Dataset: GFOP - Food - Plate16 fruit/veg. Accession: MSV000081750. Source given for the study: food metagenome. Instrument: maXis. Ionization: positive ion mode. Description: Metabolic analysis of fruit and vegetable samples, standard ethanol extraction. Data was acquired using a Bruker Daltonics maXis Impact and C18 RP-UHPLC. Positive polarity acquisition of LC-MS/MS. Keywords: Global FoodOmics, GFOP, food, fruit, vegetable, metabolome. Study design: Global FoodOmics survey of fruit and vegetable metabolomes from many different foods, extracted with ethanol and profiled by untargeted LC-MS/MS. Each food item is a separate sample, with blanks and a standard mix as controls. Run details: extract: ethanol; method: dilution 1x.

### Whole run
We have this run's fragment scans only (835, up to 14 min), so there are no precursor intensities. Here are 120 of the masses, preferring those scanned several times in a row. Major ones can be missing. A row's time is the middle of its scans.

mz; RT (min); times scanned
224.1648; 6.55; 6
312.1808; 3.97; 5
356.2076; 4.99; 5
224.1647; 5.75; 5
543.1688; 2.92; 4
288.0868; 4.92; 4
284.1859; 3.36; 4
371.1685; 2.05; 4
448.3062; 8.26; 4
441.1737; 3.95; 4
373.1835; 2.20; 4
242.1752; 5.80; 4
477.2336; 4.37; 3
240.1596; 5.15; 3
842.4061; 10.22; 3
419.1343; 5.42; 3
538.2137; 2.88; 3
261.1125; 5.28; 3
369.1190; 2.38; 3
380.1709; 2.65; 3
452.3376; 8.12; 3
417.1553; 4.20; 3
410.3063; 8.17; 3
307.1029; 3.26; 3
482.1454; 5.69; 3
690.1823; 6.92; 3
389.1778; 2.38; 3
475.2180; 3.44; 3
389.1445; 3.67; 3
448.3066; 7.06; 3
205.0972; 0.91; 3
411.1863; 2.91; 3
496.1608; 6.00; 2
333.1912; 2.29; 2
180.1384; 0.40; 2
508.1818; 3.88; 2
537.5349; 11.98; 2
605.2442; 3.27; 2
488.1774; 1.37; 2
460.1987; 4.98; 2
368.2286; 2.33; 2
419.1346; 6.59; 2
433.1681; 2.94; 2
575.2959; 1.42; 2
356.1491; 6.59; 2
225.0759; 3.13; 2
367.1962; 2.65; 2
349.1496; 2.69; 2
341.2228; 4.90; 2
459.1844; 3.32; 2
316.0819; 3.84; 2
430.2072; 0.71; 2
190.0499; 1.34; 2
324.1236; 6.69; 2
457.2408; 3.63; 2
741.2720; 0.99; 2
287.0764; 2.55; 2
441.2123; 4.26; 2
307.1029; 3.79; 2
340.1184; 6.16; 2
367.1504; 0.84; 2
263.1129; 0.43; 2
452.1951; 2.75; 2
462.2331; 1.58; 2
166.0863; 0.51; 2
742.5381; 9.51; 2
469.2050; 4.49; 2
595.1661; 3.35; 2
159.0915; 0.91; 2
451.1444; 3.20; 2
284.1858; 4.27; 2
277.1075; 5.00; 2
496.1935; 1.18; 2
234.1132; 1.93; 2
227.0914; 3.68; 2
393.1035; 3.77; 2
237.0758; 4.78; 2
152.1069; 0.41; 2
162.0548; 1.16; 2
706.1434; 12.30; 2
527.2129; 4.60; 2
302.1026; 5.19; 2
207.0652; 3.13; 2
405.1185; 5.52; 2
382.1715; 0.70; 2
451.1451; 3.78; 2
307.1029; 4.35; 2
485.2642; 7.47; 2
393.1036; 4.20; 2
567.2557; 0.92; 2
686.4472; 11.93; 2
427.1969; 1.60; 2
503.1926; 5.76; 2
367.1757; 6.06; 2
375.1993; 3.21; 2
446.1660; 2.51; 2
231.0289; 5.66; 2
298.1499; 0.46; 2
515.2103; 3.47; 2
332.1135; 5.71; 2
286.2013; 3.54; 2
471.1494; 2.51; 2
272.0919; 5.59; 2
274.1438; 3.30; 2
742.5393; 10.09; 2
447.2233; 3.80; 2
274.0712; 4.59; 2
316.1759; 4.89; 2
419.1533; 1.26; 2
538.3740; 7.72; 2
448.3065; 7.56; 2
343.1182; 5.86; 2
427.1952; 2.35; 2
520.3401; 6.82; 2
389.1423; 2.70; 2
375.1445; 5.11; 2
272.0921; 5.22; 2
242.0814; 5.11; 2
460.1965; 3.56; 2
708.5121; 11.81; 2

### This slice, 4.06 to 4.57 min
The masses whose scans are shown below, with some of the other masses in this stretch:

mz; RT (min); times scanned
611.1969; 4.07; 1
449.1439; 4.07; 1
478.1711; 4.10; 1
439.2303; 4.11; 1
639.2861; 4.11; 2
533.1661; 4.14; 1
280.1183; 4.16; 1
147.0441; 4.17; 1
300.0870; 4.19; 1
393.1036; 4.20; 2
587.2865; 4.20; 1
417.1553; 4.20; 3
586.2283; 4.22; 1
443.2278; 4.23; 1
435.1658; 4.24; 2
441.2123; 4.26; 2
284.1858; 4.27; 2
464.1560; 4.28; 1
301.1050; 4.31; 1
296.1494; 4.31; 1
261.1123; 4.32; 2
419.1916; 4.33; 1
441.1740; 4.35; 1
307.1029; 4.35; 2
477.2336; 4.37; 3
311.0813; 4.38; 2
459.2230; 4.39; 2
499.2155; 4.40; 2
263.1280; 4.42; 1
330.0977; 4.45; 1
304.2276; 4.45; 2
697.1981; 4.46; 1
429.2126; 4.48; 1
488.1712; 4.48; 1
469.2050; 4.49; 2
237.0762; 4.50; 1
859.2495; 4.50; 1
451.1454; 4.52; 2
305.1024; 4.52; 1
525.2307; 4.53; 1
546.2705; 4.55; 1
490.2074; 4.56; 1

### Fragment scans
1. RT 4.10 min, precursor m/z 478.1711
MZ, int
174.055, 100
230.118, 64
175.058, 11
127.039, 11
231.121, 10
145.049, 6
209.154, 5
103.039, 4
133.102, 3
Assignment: Ion formula probably C24H24N5O6+. A better scan would help confirm this. Estimated probability 0.67.
Fragment ions:
- 230.118 C14H16NO2+
- 174.055 C10H8NO2+
- 145.049 C6H9O4+
- 127.039 C6H7O3+
Possible structures for C24H23N5O6 [M+H]+ (probability):
- COc1ccc(-c2ccc(=O)n(CC(=O)N3CC4CC(C3)c3ccc([N+](=O)[O-])c(=O)n3C4)n2)cc1, p=8%
- CC1NC2N(C1=O)c1c(O)cccc1C2(O)CC1C(=O)NC(C)(O)c2nc3ccccc3c(=O)n21 (in silico), p=4%
- none of these, p=88%

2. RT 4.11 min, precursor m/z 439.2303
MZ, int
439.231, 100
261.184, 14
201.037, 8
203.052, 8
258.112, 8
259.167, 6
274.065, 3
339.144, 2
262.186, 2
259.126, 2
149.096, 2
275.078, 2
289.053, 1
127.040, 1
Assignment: Likely formula C21H36O8 ([M+Na]+, ion C21H36NaO8+). Estimated probability 0.93.
Fragment ions:
- 261.184 C17H25O2+
- 259.167 C15H24NaO2+
- 203.052 C6H12NaO6+
- 201.037 C6H10NaO6+
- 149.096 C10H13O+
- 127.040 C6H7O3+

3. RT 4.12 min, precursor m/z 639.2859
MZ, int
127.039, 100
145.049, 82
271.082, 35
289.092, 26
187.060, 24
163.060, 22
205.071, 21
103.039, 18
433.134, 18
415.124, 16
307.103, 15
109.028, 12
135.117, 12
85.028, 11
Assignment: Likely formula C28H46O16 ([M+H]+, ion C28H47O16+). Estimated probability 0.97.
Fragment ions:
- 433.134 C18H25O12+
- 307.103 C12H19O9+
- 289.092 C12H17O8+
- 271.082 C12H15O7+
- 205.071 C8H13O6+
- 187.060 C8H11O5+
- 163.060 C6H11O5+
- 145.049 C6H9O4+
- 135.117 C10H15+
- 127.039 C6H7O3+
- 109.028 C6H5O2+
- 103.039 C4H7O3+
- 85.028 C4H5O2+

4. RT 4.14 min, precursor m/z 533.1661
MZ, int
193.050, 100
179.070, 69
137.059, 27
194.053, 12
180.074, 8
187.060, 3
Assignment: Ion formula C26H29O12+; adduct and structure open. Estimated probability 0.99. Likely class: Coumarins and derivatives.
Fragment ions:
- 193.050 C10H9O4+
- 179.070 C10H11O3+
- 137.059 C8H9O2+

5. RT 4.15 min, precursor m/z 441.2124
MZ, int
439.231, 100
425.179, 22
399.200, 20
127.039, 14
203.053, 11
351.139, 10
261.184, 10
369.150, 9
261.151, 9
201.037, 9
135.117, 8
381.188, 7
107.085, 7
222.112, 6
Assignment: Losses from the precursor: C2H2O to 399.200. Fragments with one fitting formula: 135.117 C10H15+, 127.039 C6H7O3+, 107.085 C8H11+. No confident formula. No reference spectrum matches.

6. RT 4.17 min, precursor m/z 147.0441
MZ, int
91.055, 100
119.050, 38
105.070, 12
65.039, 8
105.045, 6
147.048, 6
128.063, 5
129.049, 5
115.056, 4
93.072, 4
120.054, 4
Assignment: Ion formula C9H7O2+; adduct and structure open. Possibly formed in the source. Estimated probability 0.94.
Fragment ions:
- 119.050 C8H7O+ (CO lost)
- 91.055 C7H7+ (C2O2 lost)
- 65.039 C5H5+ (C4H2O2 lost)

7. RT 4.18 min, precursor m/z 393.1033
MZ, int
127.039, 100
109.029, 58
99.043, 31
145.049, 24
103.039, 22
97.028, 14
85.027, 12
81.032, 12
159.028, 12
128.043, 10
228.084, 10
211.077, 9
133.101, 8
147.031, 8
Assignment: Ion formula C15H21O12+; adduct and structure open. Estimated probability 0.98.
Fragment ions:
- 159.028 C6H7O5+
- 145.049 C6H9O4+
- 133.101 C10H13+
- 127.039 C6H7O3+
- 109.029 C6H5O2+
- 103.039 C4H7O3+
- 99.043 C5H7O2+
- 97.028 C5H5O2+

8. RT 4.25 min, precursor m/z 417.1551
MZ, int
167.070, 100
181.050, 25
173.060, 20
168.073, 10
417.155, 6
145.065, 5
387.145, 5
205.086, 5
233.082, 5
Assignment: Ion formula C22H25O8+; adduct and structure open. Estimated probability 0.99.
Fragment ions:
- 417.155 C22H25O8+ precursor
- 387.145 C21H23O7+ (CH2O lost)
- 205.086 C12H13O3+
- 181.050 C9H9O4+
- 173.060 C11H9O2+
- 167.070 C9H11O3+
- 145.065 C10H9O+
Possible structures for C22H26O9 [M+H-H2O]+ (probability):
- Ciwujiatone, COc1cc(C(=O)C2COC(c3cc(OC)c(O)c(OC)c3)C2CO)cc(OC)c1O, p=34%
- none of these, p=66%

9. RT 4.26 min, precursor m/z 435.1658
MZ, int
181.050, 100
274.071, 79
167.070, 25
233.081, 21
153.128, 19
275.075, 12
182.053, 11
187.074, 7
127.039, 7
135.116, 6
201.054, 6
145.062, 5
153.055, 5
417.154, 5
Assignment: Likely formula C22H26O9 ([M+H]+, ion C22H27O9+). Estimated probability 0.73.
Fragment ions:
- 417.154 C22H25O8+ (H2O lost)
- 233.081 C13H13O4+
- 201.054 C12H9O3+
- 181.050 C9H9O4+
- 167.070 C9H11O3+
- 153.128 C10H17O+
- 153.055 C8H9O3+
- 135.116 C10H15+
- 127.039 C6H7O3+
Possible structures for C22H26O9 [M+H]+ (probability):
- Ciwujiatone, COc1cc(C(=O)C2COC(c3cc(OC)c(O)c(OC)c3)C2CO)cc(OC)c1O, p=43%
- none of these, p=57%

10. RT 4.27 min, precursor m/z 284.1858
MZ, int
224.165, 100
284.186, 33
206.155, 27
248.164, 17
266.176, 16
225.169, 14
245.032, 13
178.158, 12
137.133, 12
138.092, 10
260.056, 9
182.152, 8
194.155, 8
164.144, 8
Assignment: Ion formula C15H26NO4+; adduct and structure open. Estimated probability 1.00.
Fragment ions:
- 284.186 C15H26NO4+ precursor
- 266.176 C15H24NO3+ (H2O lost)
- 248.164 C15H22NO2+ (2 H2O lost)
- 224.165 C13H22NO2+ (C2H4O2 lost)
- 206.155 C13H20NO+ (C2H6O3 lost)
- 178.158 C12H20N+
- 164.144 C11H18N+
- 138.092 C8H12NO+
- 137.133 C10H17+

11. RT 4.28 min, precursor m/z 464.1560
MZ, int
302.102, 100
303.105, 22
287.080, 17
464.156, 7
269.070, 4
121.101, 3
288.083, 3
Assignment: Likely formula C22H25NO10 ([M+H]+, ion C22H26NO10+). Estimated probability 0.95.
Fragment ions:
- 464.156 C22H26NO10+ precursor
- 302.102 C16H16NO5+

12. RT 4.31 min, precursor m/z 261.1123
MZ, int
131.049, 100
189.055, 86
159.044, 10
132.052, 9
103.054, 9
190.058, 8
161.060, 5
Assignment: Likely formula C15H16O4 ([M+H]+, ion C15H17O4+). Estimated probability 0.74.
Fragment ions:
- 189.055 C11H9O3+ (C4H8O lost)
- 161.060 C10H9O2+
- 159.044 C10H7O2+
- 131.049 C9H7O+
- 103.054 C8H7+
Possible structures (probability):
- Meranzin, COc1ccc2ccc(=O)oc2c1CC(O)C(C)(C)O as [M+H-H2O]+, p=13%
- Isomeranzin, COc1ccc2ccc(=O)oc2c1CC(=O)C(C)C as [M+H]+, p=9%
- Meranzin, COc1ccc2ccc(=O)oc2c1CC1OC1(C)C as [M+H]+, p=8%
- none of these, p=70%

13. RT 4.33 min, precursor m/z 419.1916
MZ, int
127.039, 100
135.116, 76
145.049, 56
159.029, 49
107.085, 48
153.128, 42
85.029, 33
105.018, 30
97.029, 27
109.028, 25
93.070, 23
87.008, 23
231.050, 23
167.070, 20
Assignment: Likely formula C19H30O10 ([M+H]+, ion C19H31O10+). Estimated probability 0.73.
Fragment ions:
- 231.050 C9H11O7+
- 167.070 C9H11O3+
- 159.029 C6H7O5+
- 153.128 C10H17O+
- 145.049 C6H9O4+
- 135.116 C10H15+
- 127.039 C6H7O3+
- 109.028 C6H5O2+
- 107.085 C8H11+
- 105.018 C3H5O4+
- 97.029 C5H5O2+
- 93.070 C7H9+
- 87.008 C3H3O3+
- 85.029 C4H5O2+
Possible structures for C19H30O10 [M+H]+ (probability):
- CC(C)C1=CC(OC2OC(COC(=O)CC(=O)O)C(O)C(O)C2O)C(C)(O)CC1, p=9%
- CC(C)C1=C(OC2OC(COC(=O)CC(=O)O)C(O)C(O)C2O)CC(C)(O)CC1, p=5%
- none of these, p=86%

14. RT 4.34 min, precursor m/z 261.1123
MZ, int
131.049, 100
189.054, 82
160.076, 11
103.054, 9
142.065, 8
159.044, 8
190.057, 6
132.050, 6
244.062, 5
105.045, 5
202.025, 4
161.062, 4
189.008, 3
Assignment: Likely formula C15H16O4 ([M+H]+, ion C15H17O4+). Estimated probability 0.72. Likely class: Coumarins and derivatives.
Fragment ions:
- 189.054 C11H9O3+ (C4H8O lost)
- 159.044 C10H7O2+
- 131.049 C9H7O+
- 103.054 C8H7+
Possible structures (probability):
- Meranzin, COc1ccc2ccc(=O)oc2c1CC(O)C(C)(C)O as [M+H-H2O]+, p=13%
- Isomeranzin, COc1ccc2ccc(=O)oc2c1CC(=O)C(C)C as [M+H]+, p=9%
- Meranzin, COc1ccc2ccc(=O)oc2c1CC1OC1(C)C as [M+H]+, p=8%
- none of these, p=70%

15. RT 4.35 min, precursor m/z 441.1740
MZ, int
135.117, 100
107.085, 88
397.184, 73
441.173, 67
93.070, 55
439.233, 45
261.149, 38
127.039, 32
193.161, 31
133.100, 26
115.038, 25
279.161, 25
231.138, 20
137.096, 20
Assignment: Elutes with scan 13, and the two masses fit one molecule, C19H30O10, as [M+H]+ there and [M+Na]+ here. So this ion is probably C19H30NaO10+.
Fragment ions:
- 441.173 C19H30NaO10+ precursor
- 397.184 C18H30NaO8+ (CO2 lost)
- 261.149 C16H21O3+
- 231.138 C15H19O2+
- 137.096 C9H13O+
- 135.117 C10H15+
- 127.039 C6H7O3+
- 115.038 C5H7O3+
- 107.085 C8H11+
- 93.070 C7H9+

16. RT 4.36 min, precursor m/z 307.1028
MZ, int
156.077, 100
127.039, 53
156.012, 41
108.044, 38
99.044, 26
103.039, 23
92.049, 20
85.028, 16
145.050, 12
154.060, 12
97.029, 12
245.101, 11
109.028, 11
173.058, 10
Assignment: Ion formula C12H19O9+; adduct and structure open. A better scan would help confirm this. Some main peaks are unassigned, so the spectrum may be mixed.

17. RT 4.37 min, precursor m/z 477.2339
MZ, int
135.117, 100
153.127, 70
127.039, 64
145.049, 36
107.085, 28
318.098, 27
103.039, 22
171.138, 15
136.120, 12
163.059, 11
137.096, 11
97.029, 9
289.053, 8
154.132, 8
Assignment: Likely formula C22H36O11 ([M+H]+, ion C22H37O11+). Estimated probability 0.81.
Fragment ions:
- 171.138 C10H19O2+
- 163.059 C6H11O5+
- 153.127 C10H17O+
- 145.049 C6H9O4+
- 137.096 C9H13O+
- 135.117 C10H15+
- 127.039 C6H7O3+
- 107.085 C8H11+
- 103.039 C4H7O3+
- 97.029 C5H5O2+

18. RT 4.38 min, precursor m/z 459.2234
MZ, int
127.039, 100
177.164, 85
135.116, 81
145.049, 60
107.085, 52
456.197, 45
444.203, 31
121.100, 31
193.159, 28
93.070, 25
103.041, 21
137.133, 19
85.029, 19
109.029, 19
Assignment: Likely formula C22H34O10 ([M+H]+, ion C22H35O10+). Estimated probability 0.77.
Fragment ions:
- 193.159 C13H21O+
- 177.164 C13H21+
- 145.049 C6H9O4+
- 137.133 C10H17+
- 135.116 C10H15+
- 127.039 C6H7O3+
- 121.100 C9H13+
- 109.029 C6H5O2+
- 107.085 C8H11+
- 93.070 C7H9+
- 85.029 C4H5O2+

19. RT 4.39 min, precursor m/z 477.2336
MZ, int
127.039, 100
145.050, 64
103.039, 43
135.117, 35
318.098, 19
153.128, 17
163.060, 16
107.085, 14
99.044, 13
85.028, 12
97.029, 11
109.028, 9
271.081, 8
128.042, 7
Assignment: Likely formula C22H36O11 ([M+H]+, ion C22H37O11+). Estimated probability 0.84.
Fragment ions:
- 271.081 C12H15O7+
- 163.060 C6H11O5+
- 153.128 C10H17O+
- 145.050 C6H9O4+
- 135.117 C10H15+
- 127.039 C6H7O3+
- 109.028 C6H5O2+
- 107.085 C8H11+
- 103.039 C4H7O3+
- 99.044 C5H7O2+
- 97.029 C5H5O2+
- 85.028 C4H5O2+

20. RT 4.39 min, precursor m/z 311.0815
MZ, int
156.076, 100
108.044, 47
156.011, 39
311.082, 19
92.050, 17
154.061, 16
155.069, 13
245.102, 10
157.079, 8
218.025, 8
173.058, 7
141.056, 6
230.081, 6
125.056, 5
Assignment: [M+H]+ of C12H14N4O4S, probably Sulfadimethoxine, COc1cc(NS(=O)(=O)c2ccc(N)cc2)nc(OC)n1. Estimated probability 0.77. Likely class: Benzene and substituted derivatives.
Fragment ions:
- 311.082 C12H15N4O4S+ precursor
- 156.076 C6H10N3O2+
- 156.011 C6H6NO2S+
- 155.069 C8H11O3+
- 154.061 C6H8N3O2+
- 125.056 C2H9N2O4+
- 108.044 C6H6NO+
- 92.050 C6H6N+
Possible structures for C12H14N4O4S [M+H]+ (probability):
- Sulfadimethoxine, COc1cc(NS(=O)(=O)c2ccc(N)cc2)nc(OC)n1, p=77%
- sulphamoprine, COc1cc(OC)nc(NS(=O)(=O)c2ccc(N)cc2)n1, p=9%
- Sulfadoxine, COc1ncnc(NS(=O)(=O)c2ccc(N)cc2)c1OC, p=5%
- none of these, p=9%

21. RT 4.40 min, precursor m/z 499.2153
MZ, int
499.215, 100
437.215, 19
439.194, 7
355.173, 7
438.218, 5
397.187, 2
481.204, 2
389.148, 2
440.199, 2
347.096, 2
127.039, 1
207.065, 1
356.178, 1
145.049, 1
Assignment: Comes out with scan 17, and the two masses fit one molecule, C22H36O11, as [M+H]+ there and [M+Na]+ here. The ion is then C22H36NaO11+.
Fragment ions:
- 499.215 C22H36NaO11+ precursor
- 481.204 C22H34NaO10+ (H2O lost)
- 439.194 C20H32NaO9+ (C2H4O2 lost)
- 437.215 C21H34NaO8+ (CH2O3 lost)
- 207.065 C11H11O4+
- 145.049 C6H9O4+
- 127.039 C6H7O3+
Possible structures for C22H36O11 [M+Na]+ (probability):
- CC(O)(CC(=O)O)CC(=O)OCC1OC(OC2CC3C(O)CC2(C)C3(C)C)C(O)C(O)C1O, p=21%
- none of these, p=79%

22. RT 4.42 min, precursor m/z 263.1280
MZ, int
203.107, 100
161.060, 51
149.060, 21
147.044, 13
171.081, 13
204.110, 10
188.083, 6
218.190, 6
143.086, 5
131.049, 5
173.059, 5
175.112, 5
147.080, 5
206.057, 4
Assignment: Ion formula C15H19O4+; adduct and structure open. Estimated probability 1.00.
Fragment ions:
- 203.107 C13H15O2+ (C2H4O2 lost)
- 175.112 C12H15O+ (C3H4O3 lost)
- 173.059 C11H9O2+ (C4H10O2 lost)
- 171.081 C12H11O+ (C3H8O3 lost)
- 161.060 C10H9O2+
- 149.060 C9H9O2+
- 147.080 C10H11O+
- 147.044 C9H7O2+
- 143.086 C11H11+
- 131.049 C9H7O+

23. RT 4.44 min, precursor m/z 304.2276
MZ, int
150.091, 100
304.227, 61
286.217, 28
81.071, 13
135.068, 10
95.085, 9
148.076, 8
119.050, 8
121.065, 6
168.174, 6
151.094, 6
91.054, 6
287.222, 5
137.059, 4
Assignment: Ion formula C19H30NO2+; adduct and structure open. Estimated probability 1.00.
Fragment ions:
- 304.227 C19H30NO2+ precursor
- 286.217 C19H28NO+ (H2O lost)
- 168.174 C11H22N+
- 150.091 C9H12NO+
- 148.076 C9H10NO+
- 137.059 C8H9O2+
- 121.065 C8H9O+
- 119.050 C8H7O+
- 95.085 C7H11+
- 91.054 C7H7+
- 81.071 C6H9+

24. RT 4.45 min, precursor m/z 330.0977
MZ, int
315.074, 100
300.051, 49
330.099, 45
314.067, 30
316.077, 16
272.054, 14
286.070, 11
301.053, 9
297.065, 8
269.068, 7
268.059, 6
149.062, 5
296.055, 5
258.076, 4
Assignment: Likely formula C17H15NO6 ([M+H]+, ion C17H16NO6+). Estimated probability 0.97.
Fragment ions:
- 330.099 C17H16NO6+ precursor
- 315.074 C16H13NO6+•
- 300.051 C15H10NO6+ (C2H6 lost)
- 296.055 C16H10NO5+
- 286.070 C15H12NO5+ (C2H4O lost)
- 268.059 C15H10NO4+ (C2H6O2 lost)
Possible structures for C17H15NO6 [M+H]+ (probability):
- COc1c2c(cc3c1c(=O)c1ccc(O)c(OC)c1n3C)OCO2, p=24%
- none of these, p=76%

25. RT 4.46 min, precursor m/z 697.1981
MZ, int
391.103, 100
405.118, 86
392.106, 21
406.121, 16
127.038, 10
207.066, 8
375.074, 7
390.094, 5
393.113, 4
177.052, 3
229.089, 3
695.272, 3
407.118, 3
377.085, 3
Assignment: Likely formula C31H36O18 ([M+H]+, ion C31H37O18+). Estimated probability 0.81.
Fragment ions:
- 405.118 C20H21O9+
- 391.103 C19H19O9+
- 207.066 C11H11O4+
- 127.038 C6H7O3+
Possible structures for C31H36O18 [M+H]+ (probability):
- COc1cc(-c2oc3c(OC)c(O)c(OC)c(OC)c3c(=O)c2OC2OC(COC(=O)CC(C)(O)CC(=O)O)C(O)C(O)C2O)ccc1O, p=32%
- none of these, p=68%

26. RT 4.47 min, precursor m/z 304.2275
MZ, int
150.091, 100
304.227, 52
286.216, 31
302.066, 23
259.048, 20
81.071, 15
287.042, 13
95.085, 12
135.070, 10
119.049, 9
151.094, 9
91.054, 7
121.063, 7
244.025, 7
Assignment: Losses from the precursor: H2O to 286.216. Candidate ion formulas, none certain: C19H30NO2+, score 0.86. If right, neutral C19H29NO2, [M+H]+. Under C19H30NO2+: assigned product ions: 286.216 C19H28NO+, 150.091 C9H12NO+, 119.049 C8H7O+, 95.085 C7H11+, 91.054 C7H7+. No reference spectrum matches.

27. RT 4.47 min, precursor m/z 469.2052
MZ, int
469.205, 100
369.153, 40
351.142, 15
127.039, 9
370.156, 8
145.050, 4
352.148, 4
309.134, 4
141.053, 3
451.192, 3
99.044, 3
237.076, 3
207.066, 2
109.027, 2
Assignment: Likely formula C21H34O10 ([M+Na]+, ion C21H34NaO10+). Estimated probability 0.93.
Fragment ions:
- 469.205 C21H34NaO10+ precursor
- 451.192 C21H32NaO9+ (H2O lost)
- 369.153 C18H25O8+
- 351.142 C16H24NaO7+
- 309.134 C16H21O6+
- 237.076 C12H13O5+
- 207.066 C11H11O4+
- 145.050 C6H9O4+
- 141.053 C5H10NaO3+
- 127.039 C6H7O3+
- 109.027 C4H6NaO2+
- 99.044 C5H7O2+

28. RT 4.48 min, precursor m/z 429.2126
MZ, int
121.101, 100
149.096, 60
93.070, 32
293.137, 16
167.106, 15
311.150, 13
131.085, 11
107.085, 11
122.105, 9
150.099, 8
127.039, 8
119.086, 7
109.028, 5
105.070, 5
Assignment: Likely formula C21H32O9 ([M+H]+, ion C21H33O9+). Estimated probability 0.72.
Fragment ions:
- 293.137 C16H21O5+
- 167.106 C10H15O2+
- 149.096 C10H13O+
- 131.085 C10H11+
- 127.039 C6H7O3+
- 121.101 C9H13+
- 119.086 C9H11+
- 109.028 C6H5O2+
- 107.085 C8H11+
- 105.070 C8H9+
- 93.070 C7H9+

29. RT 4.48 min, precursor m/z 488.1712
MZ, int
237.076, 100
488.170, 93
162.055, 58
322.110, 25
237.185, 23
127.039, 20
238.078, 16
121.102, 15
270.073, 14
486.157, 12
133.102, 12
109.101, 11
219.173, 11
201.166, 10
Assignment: Fragments with one fitting formula: 133.102 C10H13+, 127.039 C6H7O3+, 109.101 C8H13+. No confident formula. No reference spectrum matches.

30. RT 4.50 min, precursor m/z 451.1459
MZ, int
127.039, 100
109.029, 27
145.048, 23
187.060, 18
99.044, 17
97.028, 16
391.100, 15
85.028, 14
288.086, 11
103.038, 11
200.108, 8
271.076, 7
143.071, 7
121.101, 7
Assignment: Ion formula C18H27O13+; adduct and structure open. Estimated probability 1.00.
Fragment ions:
- 187.060 C8H11O5+
- 143.071 C7H11O3+
- 127.039 C6H7O3+
- 121.101 C9H13+
- 109.029 C6H5O2+
- 103.038 C4H7O3+
- 99.044 C5H7O2+
- 97.028 C5H5O2+
- 85.028 C4H5O2+

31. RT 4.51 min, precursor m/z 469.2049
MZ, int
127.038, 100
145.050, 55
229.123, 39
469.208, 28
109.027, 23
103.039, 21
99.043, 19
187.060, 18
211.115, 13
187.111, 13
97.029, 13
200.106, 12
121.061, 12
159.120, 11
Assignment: Likely formula C21H34O10 ([M+Na]+, ion C21H34NaO10+). A better scan would help confirm this. Estimated probability 0.89.
Fragment ions:
- 469.208 C21H34NaO10+ precursor
- 187.111 C13H15O+
- 187.060 C8H11O5+
- 145.050 C6H9O4+
- 127.038 C6H7O3+
- 121.061 C6H10NaO+
- 109.027 C4H6NaO2+
- 103.039 C4H7O3+
- 99.043 C5H7O2+
- 97.029 C5H5O2+

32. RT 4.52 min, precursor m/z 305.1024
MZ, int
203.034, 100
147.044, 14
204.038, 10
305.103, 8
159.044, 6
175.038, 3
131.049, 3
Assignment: [M+H]+, C16H16O6, CC(C)(O)C(O)COc1c2ccoc2cc2oc(=O)ccc12, Oxypeucedanin [level 2].
Fragment ions:
- 305.103 C16H17O6+ precursor
- 203.034 C11H7O4+
- 175.038 C10H7O3+
- 159.044 C10H7O2+
- 147.044 C9H7O2+
- 131.049 C9H7O+

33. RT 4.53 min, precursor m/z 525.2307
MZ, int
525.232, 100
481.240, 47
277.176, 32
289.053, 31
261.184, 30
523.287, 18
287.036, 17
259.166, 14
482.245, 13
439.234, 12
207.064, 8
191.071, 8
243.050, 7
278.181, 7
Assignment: Likely formula C24H38O11 ([M+Na]+, ion C24H38NaO11+). Estimated probability 0.91.
Fragment ions:
- 525.232 C24H38NaO11+ precursor
- 481.240 C23H38NaO9+ (CO2 lost)
- 289.053 C9H14NaO9+
- 287.036 C9H12NaO9+
- 277.176 C15H26NaO3+
- 261.184 C17H25O2+
- 259.166 C15H24NaO2+
- 243.050 C10H11O7+
- 207.064 C11H11O4+
- 191.071 C11H11O3+

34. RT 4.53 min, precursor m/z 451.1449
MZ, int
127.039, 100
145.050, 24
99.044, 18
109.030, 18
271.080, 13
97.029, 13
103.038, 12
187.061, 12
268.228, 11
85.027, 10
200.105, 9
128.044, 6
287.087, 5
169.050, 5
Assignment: Ion formula probably C18H27O13+. A better scan would help confirm this. Estimated probability 0.79.
Fragment ions:
- 187.061 C8H11O5+
- 169.050 C8H9O4+
- 127.039 C6H7O3+
- 103.038 C4H7O3+
- 99.044 C5H7O2+
- 85.027 C4H5O2+
Possible structures for C18H26O13 [M+H]+ (probability):
- Cc1occc(=O)c1OC1OC(CO)C(OC2OC(CO)C(O)C(O)C2O)C(O)C1O, p=11%
- none of these, p=89%

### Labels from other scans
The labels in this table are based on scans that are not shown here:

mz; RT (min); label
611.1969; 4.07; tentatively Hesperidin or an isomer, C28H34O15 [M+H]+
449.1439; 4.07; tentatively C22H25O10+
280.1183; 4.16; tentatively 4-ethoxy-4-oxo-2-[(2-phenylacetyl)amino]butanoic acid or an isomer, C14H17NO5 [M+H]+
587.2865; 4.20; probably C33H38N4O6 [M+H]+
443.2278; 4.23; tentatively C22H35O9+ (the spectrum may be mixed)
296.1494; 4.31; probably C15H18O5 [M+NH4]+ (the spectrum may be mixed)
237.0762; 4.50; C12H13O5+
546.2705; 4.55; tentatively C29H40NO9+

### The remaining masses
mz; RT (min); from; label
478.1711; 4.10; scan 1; tentatively C24H24N5O6+
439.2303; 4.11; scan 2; probably C21H36O8 [M+Na]+
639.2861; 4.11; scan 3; probably C28H46O16 [M+H]+
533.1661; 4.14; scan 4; C26H29O12+
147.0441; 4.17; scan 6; probably C9H7O2+
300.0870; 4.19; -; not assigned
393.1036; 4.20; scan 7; C15H21O12+
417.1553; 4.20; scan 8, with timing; probably [M+H-H2O]+ of the molecule that gives 435.1658 (C22H26O9)
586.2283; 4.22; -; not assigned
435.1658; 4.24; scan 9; probably C22H26O9 [M+H]+
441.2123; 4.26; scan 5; not assigned
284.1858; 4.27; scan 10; C15H26NO4+
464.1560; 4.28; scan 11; probably C22H25NO10 [M+H]+
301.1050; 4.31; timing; probably [M+Na]+ of the molecule that gives 296.1494 (C15H18O5)
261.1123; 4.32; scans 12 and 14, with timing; probably [M+H-H2O]+ of the molecule that gives 296.1494 (C15H18O5)
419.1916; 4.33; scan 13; probably C19H30O10 [M+H]+
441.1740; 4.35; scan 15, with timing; probably [M+Na]+ of the molecule that gives 419.1916 (C19H30O10)
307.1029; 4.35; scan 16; probably C12H19O9+ (the spectrum may be mixed)
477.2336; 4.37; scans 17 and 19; probably C22H36O11 [M+H]+
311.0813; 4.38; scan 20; likely Sulfadimethoxine, C12H14N4O4S [M+H]+, often an added standard
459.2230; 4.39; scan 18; probably C22H34O10 [M+H]+
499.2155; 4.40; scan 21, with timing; probably [M+Na]+ of the molecule that gives 477.2336 (C22H36O11)
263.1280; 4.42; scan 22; C15H19O4+
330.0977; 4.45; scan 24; probably C17H15NO6 [M+H]+
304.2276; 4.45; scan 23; C19H30NO2+
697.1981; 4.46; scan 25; probably C31H36O18 [M+H]+
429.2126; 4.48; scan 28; probably C21H32O9 [M+H]+
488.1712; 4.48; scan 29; not assigned
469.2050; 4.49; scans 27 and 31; probably C21H34O10 [M+Na]+
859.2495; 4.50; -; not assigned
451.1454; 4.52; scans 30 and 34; C18H27O13+
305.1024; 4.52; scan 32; putatively Oxypeucedanin, C16H16O6 [M+H]+
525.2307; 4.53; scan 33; probably C24H38O11 [M+Na]+
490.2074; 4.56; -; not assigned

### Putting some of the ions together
- At 4.24 min, 2 masses probably come from one molecule, C22H26O9: 435.1658 [M+H]+ and 417.1553 [M+H-H2O]+.
- At 4.31 min, 3 masses probably come from one molecule, C15H18O5: 296.1494 [M+NH4]+, 301.1050 [M+Na]+ and 261.1123 [M+H-H2O]+.
- At 4.33 min, 2 masses probably come from one molecule, C19H30O10: 419.1916 [M+H]+ and 441.1740 [M+Na]+.
- At 4.37 min, 2 masses probably come from one molecule, C22H36O11: 477.2336 [M+H]+ and 499.2155 [M+Na]+.